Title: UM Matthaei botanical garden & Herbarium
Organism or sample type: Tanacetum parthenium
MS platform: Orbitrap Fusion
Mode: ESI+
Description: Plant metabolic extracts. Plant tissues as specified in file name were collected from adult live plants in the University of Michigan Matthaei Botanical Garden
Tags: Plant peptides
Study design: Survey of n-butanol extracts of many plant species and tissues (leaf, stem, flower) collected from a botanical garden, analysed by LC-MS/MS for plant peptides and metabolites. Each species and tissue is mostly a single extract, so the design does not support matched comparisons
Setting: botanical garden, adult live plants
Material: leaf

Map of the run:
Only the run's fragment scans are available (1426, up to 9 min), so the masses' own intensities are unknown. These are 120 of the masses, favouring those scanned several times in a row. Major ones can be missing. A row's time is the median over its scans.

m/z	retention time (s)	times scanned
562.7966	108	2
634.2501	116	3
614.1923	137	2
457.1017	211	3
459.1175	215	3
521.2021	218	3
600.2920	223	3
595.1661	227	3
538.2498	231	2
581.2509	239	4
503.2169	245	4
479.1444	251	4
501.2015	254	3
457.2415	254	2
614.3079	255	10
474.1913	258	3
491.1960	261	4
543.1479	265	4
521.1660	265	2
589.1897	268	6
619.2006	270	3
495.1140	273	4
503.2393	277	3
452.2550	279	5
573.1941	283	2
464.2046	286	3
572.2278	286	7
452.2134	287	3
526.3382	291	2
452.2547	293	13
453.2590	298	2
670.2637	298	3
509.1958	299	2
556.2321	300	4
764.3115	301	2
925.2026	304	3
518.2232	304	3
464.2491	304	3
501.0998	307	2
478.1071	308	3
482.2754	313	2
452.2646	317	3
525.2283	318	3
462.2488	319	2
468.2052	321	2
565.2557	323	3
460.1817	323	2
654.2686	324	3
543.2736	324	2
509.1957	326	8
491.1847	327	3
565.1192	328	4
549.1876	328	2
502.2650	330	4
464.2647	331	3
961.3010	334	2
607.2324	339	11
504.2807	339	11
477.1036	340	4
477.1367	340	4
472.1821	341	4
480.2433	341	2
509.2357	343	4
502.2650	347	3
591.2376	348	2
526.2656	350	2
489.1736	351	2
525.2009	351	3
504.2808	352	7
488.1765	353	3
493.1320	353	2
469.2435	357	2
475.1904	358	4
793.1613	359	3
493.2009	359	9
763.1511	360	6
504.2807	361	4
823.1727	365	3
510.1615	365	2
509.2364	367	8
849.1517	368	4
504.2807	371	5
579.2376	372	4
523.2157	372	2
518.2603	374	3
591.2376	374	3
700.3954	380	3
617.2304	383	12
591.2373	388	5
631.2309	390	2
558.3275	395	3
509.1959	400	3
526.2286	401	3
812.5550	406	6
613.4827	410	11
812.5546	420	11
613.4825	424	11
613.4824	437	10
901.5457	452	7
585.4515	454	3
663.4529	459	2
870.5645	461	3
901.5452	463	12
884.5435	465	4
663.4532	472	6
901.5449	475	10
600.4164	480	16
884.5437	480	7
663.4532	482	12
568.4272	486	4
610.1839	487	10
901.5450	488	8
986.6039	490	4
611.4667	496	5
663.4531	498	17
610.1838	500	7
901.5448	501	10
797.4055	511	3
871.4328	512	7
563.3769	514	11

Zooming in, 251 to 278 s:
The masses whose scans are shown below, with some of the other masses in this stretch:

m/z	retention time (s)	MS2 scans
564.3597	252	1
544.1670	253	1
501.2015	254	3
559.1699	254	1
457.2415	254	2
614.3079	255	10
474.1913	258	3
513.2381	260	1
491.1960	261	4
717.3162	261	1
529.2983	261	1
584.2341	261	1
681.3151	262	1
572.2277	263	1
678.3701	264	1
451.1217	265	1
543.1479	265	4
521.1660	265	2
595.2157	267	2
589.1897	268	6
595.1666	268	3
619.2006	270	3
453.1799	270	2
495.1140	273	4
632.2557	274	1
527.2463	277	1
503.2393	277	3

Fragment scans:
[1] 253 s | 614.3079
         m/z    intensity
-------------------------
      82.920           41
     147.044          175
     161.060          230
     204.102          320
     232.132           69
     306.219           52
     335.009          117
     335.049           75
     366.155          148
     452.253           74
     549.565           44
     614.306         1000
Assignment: Likely formula C32H43N3O9 ([M+H]+, ion C32H44N3O9+). Estimated probability 0.95. Class: Organooxygen compounds.
Possible structures for C32H43N3O9 [M+H]+ (probability):
COc1ccc(C=CC(=O)NCCCCNCCCNC(=O)C=Cc2ccc(OC3OC(CO)C(O)C(O)C3O)cc2)cc1 (in silico) 0.21
something else 0.79
Annotated peaks:
614.306 = precursor
452.253 = C26H34N3O4+ (loss of C6H10O5)
366.155 = C18H24NO7+
232.132 = C14H18NO2+
204.102 = C12H14NO2+
161.060 = C10H9O2+
147.044 = C9H7O2+

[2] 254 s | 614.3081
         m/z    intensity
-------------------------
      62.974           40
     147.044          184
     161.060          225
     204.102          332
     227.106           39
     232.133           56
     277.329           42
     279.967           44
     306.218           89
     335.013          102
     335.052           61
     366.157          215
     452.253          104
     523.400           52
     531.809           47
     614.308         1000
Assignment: Likely formula C32H43N3O9 ([M+H]+, ion C32H44N3O9+). Estimated probability 0.94. Class: Organooxygen compounds.
Possible structures for C32H43N3O9 [M+H]+ (probability):
COc1ccc(C=CC(=O)NCCCCNCCCNC(=O)C=Cc2ccc(OC3OC(CO)C(O)C(O)C3O)cc2)cc1 (in silico) 0.21
something else 0.79
Annotated peaks:
614.308 = precursor
452.253 = C26H34N3O4+ (loss of C6H10O5)
366.157 = C18H24NO7+
335.052 = C14H11N2O8+
306.218 = C17H28N3O2+
232.133 = C14H18NO2+
227.106 = C15H15O2+
204.102 = C12H14NO2+
161.060 = C10H9O2+
147.044 = C9H7O2+

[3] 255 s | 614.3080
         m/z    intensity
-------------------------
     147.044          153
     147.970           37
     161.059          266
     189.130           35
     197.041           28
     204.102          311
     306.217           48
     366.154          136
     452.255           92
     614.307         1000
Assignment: Likely formula C32H43N3O9 ([M+H]+, ion C32H44N3O9+). Estimated probability 0.96. Class: Organooxygen compounds.
Possible structures for C32H43N3O9 [M+H]+ (probability):
COc1ccc(C=CC(=O)NCCCCNCCCNC(=O)C=Cc2ccc(OC3OC(CO)C(O)C(O)C3O)cc2)cc1 (in silico) 0.21
something else 0.79
Annotated peaks:
614.307 = precursor
452.255 = C26H34N3O4+ (loss of C6H10O5)
366.154 = C18H24NO7+
306.217 = C17H28N3O2+
204.102 = C12H14NO2+
197.041 = C4H9N2O7+
161.059 = C10H9O2+
147.044 = C9H7O2+

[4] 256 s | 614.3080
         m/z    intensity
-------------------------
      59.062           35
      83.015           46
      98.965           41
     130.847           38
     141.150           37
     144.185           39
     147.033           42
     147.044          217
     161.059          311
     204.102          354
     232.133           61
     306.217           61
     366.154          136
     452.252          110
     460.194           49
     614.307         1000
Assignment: Likely formula C32H43N3O9 ([M+H]+, ion C32H44N3O9+). Estimated probability 0.95.
Possible structures for C32H43N3O9 [M+H]+ (probability):
COc1ccc(C=CC(=O)NCCCCNCCCNC(=O)C=Cc2ccc(OC3OC(CO)C(O)C(O)C3O)cc2)cc1 (in silico) 0.21
something else 0.79
Annotated peaks:
614.307 = precursor
452.252 = C23H36N2O7+•
366.154 = C18H24NO7+
306.217 = C17H28N3O2+
232.133 = C14H18NO2+
204.102 = C12H14NO2+
161.059 = C10H9O2+
147.044 = C9H7O2+

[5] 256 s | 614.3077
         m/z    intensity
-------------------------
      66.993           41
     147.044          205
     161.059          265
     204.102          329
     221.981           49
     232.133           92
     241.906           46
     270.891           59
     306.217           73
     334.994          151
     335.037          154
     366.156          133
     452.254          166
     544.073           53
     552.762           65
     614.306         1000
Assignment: Likely formula C32H43N3O9 ([M+H]+, ion C32H44N3O9+). Estimated probability 0.93. Class: Organooxygen compounds.
Possible structures for C32H43N3O9 [M+H]+ (probability):
COc1ccc(C=CC(=O)NCCCCNCCCNC(=O)C=Cc2ccc(OC3OC(CO)C(O)C(O)C3O)cc2)cc1 (in silico) 0.21
something else 0.79
Annotated peaks:
614.306 = precursor
452.254 = C26H34N3O4+ (loss of C6H10O5)
366.156 = C18H24NO7+
306.217 = C17H28N3O2+
232.133 = C14H18NO2+
204.102 = C12H14NO2+
161.059 = C10H9O2+
147.044 = C9H7O2+

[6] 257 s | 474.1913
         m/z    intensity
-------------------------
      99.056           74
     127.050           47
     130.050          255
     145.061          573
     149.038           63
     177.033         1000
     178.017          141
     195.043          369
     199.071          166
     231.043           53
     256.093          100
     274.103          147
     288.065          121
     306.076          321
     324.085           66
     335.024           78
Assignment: Small ions: 145.061 C5H9N2O3+, 130.050 C5H8NO3+, 99.056 C4H7N2O+. No confident formula. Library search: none.

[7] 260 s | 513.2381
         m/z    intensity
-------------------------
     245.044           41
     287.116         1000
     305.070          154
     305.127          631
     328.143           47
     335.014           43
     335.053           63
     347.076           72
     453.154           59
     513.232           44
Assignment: Formula C24H29FN8O4 ([M+H]+), rings plus double bonds: 14. No structure assigned.
Annotated peaks:
513.232 = precursor
305.070 = C13H10FN4O4+
245.044 = C6H6FN6O4+

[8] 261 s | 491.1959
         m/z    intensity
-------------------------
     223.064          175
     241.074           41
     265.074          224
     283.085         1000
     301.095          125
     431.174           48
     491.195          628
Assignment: Ranked ion formulas (unconfirmed): C23H31N4O6S+, score 0.12. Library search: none.

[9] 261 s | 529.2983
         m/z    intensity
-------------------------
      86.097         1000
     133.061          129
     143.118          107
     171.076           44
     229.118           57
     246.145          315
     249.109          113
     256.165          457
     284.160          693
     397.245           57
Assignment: Likely formula C23H40N6O8 ([M+H]+, ion C23H41N6O8+). Estimated probability 0.97.
Annotated peaks:
397.245 = C19H33N4O5+ (loss of C4H8N2O3)
284.160 = C13H22N3O4+
256.165 = C12H22N3O3+
246.145 = C10H20N3O4+
229.118 = C10H17N2O4+
171.076 = C7H11N2O3+
143.118 = C7H15N2O+
133.061 = C4H9N2O3+
86.097 = C5H12N+

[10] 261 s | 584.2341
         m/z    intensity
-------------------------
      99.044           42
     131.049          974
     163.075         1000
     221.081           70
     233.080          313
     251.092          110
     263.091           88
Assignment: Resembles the [M+NH4]+ spectrum of 8-Hydroxypinoresinol 4'-glucoside (COc1cc(C2OCC3C(c4ccc(OC5OC(CO)C(O)C(O)C5O)c(OC)c4)OCC23O)ccc1O, m/z 554.2232); the precursor differs by +CH2O. Likely C27H34O13, observed as [M+NH4]+. Treat the relationship as a lead only.
Annotated peaks:
263.091 = C14H15O5+
251.092 = C13H15O5+
233.080 = C13H13O4+
221.081 = C12H13O4+
163.075 = C10H11O2+
131.049 = C9H7O+

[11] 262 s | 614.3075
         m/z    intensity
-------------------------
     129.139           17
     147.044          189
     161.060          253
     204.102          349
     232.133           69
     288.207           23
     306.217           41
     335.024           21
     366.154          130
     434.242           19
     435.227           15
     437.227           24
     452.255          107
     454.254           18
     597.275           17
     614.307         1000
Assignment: Likely formula C32H43N3O9 ([M+H]+, ion C32H44N3O9+). Estimated probability 0.96.
Possible structures for C32H43N3O9 [M+H]+ (probability):
COc1ccc(C=CC(=O)NCCCCNCCCNC(=O)C=Cc2ccc(OC3OC(CO)C(O)C(O)C3O)cc2)cc1 (in silico) 0.21
something else 0.79
Annotated peaks:
614.307 = precursor
454.254 = C22H36N3O7+ (loss of C10H8O2)
452.255 = C26H34N3O4+ (loss of C6H10O5)
437.227 = C22H33N2O7+ (loss of C10H11NO2)
435.227 = C26H31N2O4+ (loss of C6H13NO5)
366.154 = C18H24NO7+
306.217 = C17H28N3O2+
288.207 = C17H26N3O+
232.133 = C14H18NO2+
204.102 = C12H14NO2+
161.060 = C10H9O2+
147.044 = C9H7O2+
129.139 = C7H17N2+

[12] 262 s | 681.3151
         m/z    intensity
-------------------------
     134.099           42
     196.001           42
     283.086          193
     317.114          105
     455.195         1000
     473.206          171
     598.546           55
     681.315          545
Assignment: Ranked ion formulas (unconfirmed): C36H51NaO9P+, score 0.13. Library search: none.

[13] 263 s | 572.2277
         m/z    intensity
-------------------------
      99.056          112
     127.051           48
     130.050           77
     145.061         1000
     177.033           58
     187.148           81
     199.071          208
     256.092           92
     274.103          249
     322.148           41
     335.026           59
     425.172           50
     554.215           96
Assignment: C26H31FN7O7+ fits the precursor's mass; [M+H]+ of C26H30FN7O7. Structure not assigned.
Annotated peaks:
554.215 = C26H29FN7O6+ (loss of H2O)
256.092 = C10H14N3O5+
199.071 = C8H11N2O4+
187.148 = C14H19+
145.061 = C5H9N2O3+
130.050 = C5H8NO3+
99.056 = C4H7N2O+

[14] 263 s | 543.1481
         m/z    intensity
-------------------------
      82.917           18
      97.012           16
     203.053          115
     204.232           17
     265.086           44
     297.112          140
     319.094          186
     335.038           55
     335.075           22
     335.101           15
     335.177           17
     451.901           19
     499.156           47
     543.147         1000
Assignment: Likely formula C25H28O12 ([M+Na]+, ion C25H28NaO12+). Estimated probability 0.94.
Annotated peaks:
543.147 = precursor
499.156 = C24H28NaO10+ (loss of CO2)
319.094 = C18H16NaO4+
297.112 = C18H17O4+
265.086 = C17H13O3+
203.053 = C6H12NaO6+

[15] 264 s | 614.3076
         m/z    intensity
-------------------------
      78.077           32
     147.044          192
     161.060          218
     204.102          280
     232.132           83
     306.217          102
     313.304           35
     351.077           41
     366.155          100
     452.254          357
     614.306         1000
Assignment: Likely formula C32H43N3O9 ([M+H]+, ion C32H44N3O9+). Estimated probability 0.97.
Possible structures for C32H43N3O9 [M+H]+ (probability):
COc1ccc(C=CC(=O)NCCCCNCCCNC(=O)C=Cc2ccc(OC3OC(CO)C(O)C(O)C3O)cc2)cc1 (in silico) 0.21
something else 0.79
Annotated peaks:
614.306 = precursor
452.254 = C26H34N3O4+ (loss of C6H10O5)
366.155 = C18H24NO7+
306.217 = C17H28N3O2+
232.132 = C14H18NO2+
204.102 = C12H14NO2+
161.060 = C10H9O2+
147.044 = C9H7O2+

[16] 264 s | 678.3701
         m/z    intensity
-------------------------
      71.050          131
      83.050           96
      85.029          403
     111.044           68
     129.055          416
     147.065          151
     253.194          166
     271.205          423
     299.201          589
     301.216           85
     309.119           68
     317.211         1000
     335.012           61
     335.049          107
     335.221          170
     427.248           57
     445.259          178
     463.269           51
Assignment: Likely formula C32H52O14 ([M+NH4]+, ion C32H56NO14+). Estimated probability 0.92. Class: Prenol lipids.
Annotated peaks:
335.221 = C20H31O4+
317.211 = C20H29O3+
309.119 = C12H21O9+
301.216 = C20H29O2+
299.201 = C20H27O2+
271.205 = C19H27O+
253.194 = C19H25+
147.065 = C6H11O4+
129.055 = C6H9O3+
111.044 = C6H7O2+
85.029 = C4H5O2+
83.050 = C5H7O+
71.050 = C4H7O+

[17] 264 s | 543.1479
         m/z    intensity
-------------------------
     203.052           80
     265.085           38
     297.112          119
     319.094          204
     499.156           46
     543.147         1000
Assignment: Likely formula C25H28O12 ([M+Na]+, ion C25H28NaO12+). Estimated probability 0.97.
Annotated peaks:
543.147 = precursor
499.156 = C24H28NaO10+ (loss of CO2)
319.094 = C18H16NaO4+
297.112 = C18H17O4+
203.052 = C6H12NaO6+

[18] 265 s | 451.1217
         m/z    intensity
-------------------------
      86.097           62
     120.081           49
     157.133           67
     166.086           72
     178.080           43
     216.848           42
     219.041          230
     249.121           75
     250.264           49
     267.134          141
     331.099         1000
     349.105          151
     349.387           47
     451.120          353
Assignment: Ion formula probably C21H23O11+. Possibly formed in the source.

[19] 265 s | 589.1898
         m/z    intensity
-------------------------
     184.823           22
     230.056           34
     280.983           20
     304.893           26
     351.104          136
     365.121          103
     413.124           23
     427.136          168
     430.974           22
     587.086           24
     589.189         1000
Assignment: Likely formula C27H34O13 ([M+Na]+, ion C27H34NaO13+). Estimated probability 0.96.
Annotated peaks:
589.189 = precursor
427.136 = C21H24NaO8+ (loss of C6H10O5)
413.124 = C22H21O8+
365.121 = C16H22NaO8+
351.104 = C15H20NaO8+
230.056 = C11H11NaO4+•

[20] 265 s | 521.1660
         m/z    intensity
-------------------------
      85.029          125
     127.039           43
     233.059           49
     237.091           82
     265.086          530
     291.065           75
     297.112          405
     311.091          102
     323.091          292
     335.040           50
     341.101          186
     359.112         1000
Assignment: Elutes with scan 14, and the two masses fit one molecule, C25H28O12, as [M+Na]+ there and [M+H]+ here. That would make the ion C25H29O12+.
Annotated peaks:
359.112 = C19H19O7+ (loss of C6H10O5)
341.101 = C19H17O6+ (loss of C6H12O6)
335.040 = C15H11O9+ (loss of C10H18O3)
323.091 = C19H15O5+ (loss of C6H14O7)
311.091 = C18H15O5+
297.112 = C18H17O4+
265.086 = C17H13O3+
237.091 = C16H13O2+
233.059 = C16H9O2+
127.039 = C6H7O3+
85.029 = C4H5O2+

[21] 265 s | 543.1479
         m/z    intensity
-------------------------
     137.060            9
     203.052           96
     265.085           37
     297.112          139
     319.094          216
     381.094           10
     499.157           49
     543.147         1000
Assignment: Likely formula C25H28O12 ([M+Na]+, ion C25H28NaO12+). Estimated probability 0.97.
Annotated peaks:
543.147 = precursor
499.157 = C24H28NaO10+ (loss of CO2)
381.094 = C19H18NaO7+ (loss of C6H10O5)
319.094 = C18H16NaO4+
297.112 = C18H17O4+
265.085 = C17H13O3+
203.052 = C6H12NaO6+
137.060 = C8H9O2+

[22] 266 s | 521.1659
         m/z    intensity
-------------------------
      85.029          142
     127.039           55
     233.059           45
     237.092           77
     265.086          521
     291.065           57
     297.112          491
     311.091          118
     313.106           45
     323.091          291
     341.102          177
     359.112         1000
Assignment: Comes out with scan 14, and together they fit one molecule, C25H28O12, as [M+Na]+ there and [M+H]+ here. So this ion is probably C25H29O12+.
Annotated peaks:
359.112 = C19H19O7+ (loss of C6H10O5)
341.102 = C19H17O6+ (loss of C6H12O6)
323.091 = C19H15O5+ (loss of C6H14O7)
313.106 = C18H17O5+
311.091 = C18H15O5+
297.112 = C18H17O4+
265.086 = C17H13O3+
237.092 = C16H13O2+
233.059 = C16H9O2+
127.039 = C6H7O3+
85.029 = C4H5O2+

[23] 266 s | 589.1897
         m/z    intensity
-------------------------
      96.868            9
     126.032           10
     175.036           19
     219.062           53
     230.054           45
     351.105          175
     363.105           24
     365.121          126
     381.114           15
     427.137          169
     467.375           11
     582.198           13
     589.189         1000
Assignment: Likely formula C27H34O13 ([M+Na]+, ion C27H34NaO13+). Estimated probability 1.00. Class: Lignan glycosides.
Annotated peaks:
589.189 = precursor
427.137 = C21H24NaO8+ (loss of C6H10O5)
381.114 = C16H22NaO9+
365.121 = C16H22NaO8+
363.105 = C16H20NaO8+
351.105 = C15H20NaO8+
230.054 = C11H11NaO4+•
219.062 = C10H12NaO4+
175.036 = C8H8NaO3+

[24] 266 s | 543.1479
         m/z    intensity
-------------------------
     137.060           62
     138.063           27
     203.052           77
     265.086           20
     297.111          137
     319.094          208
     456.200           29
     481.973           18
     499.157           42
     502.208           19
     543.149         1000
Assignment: Likely formula C25H28O12 ([M+Na]+, ion C25H28NaO12+). Estimated probability 0.96.
Annotated peaks:
543.149 = precursor
499.157 = C24H28NaO10+ (loss of CO2)
319.094 = C18H16NaO4+
265.086 = C17H13O3+
203.052 = C6H12NaO6+
137.060 = C8H9O2+

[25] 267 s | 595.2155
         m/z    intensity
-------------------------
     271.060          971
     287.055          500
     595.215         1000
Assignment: Ion formula probably C30H36NaO11+. A better scan would help confirm this. Estimated probability 0.71.
Annotated peaks:
595.215 = precursor
287.055 = C15H11O6+
271.060 = C15H11O5+

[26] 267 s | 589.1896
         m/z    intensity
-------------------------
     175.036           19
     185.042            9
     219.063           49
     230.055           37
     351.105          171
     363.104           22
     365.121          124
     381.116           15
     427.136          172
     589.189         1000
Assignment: Likely formula C27H34O13 ([M+Na]+, ion C27H34NaO13+). Estimated probability 1.00.
Annotated peaks:
589.189 = precursor
427.136 = C21H24NaO8+ (loss of C6H10O5)
381.116 = C16H22NaO9+
365.121 = C16H22NaO8+
363.104 = C16H20NaO8+
351.105 = C15H20NaO8+
230.055 = C11H11NaO4+•
219.063 = C10H12NaO4+
185.042 = C6H10NaO5+
175.036 = C8H8NaO3+

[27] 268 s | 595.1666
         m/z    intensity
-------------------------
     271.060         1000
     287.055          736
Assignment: Ion formula C27H31O15+; adduct and structure open. Estimated probability 1.00. Class: Flavonoids.
Annotated peaks:
287.055 = C15H11O6+
271.060 = C15H11O5+

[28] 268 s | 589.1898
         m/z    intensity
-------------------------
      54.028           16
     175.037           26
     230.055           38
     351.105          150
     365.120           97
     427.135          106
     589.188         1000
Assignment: Likely formula C27H34O13 ([M+Na]+, ion C27H34NaO13+). Estimated probability 0.99. Class: Lignan glycosides.
Annotated peaks:
589.188 = precursor
427.135 = C21H24NaO8+ (loss of C6H10O5)
365.120 = C16H22NaO8+
351.105 = C15H20NaO8+
230.055 = C11H11NaO4+•
175.037 = C8H8NaO3+

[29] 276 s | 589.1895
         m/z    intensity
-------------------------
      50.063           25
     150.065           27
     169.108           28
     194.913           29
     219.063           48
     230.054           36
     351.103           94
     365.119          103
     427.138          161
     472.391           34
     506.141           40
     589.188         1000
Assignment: Likely formula C27H34O13 ([M+Na]+, ion C27H34NaO13+). Estimated probability 0.96.
Annotated peaks:
589.188 = precursor
365.119 = C16H22NaO8+
230.054 = C11H11NaO4+•
219.063 = C10H12NaO4+

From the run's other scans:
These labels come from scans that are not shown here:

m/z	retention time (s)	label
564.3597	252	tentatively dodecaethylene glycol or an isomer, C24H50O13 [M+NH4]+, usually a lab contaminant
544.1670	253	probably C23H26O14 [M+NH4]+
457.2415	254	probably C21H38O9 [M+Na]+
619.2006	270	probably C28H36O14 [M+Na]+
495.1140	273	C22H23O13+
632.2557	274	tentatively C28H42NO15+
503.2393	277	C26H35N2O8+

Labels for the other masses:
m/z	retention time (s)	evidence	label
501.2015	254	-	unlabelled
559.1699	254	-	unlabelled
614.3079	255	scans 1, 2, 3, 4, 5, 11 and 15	probably C32H43N3O9 [M+H]+
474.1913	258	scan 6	unlabelled
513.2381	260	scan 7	probably C24H29FN8O4 [M+H]+
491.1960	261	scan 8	unlabelled
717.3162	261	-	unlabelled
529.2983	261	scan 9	probably C23H40N6O8 [M+H]+
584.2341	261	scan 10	probably C27H34O13 [M+NH4]+
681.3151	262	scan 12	unlabelled
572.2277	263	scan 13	probably C26H30FN7O7 [M+H]+
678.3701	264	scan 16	probably C32H52O14 [M+NH4]+
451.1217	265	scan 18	tentatively C21H23O11+
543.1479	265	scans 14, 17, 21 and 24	probably C25H28O12 [M+Na]+
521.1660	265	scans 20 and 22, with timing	probably [M+H]+ of the molecule that gives 543.1479 (C25H28O12)
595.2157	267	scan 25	tentatively C30H36NaO11+
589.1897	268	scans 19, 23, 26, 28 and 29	probably C27H34O13 [M+Na]+
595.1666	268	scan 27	C27H31O15+
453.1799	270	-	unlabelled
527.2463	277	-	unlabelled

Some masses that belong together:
- At 265 s, 2 masses probably come from one molecule, C25H28O12: 543.1479 [M+Na]+ and 521.1660 [M+H]+.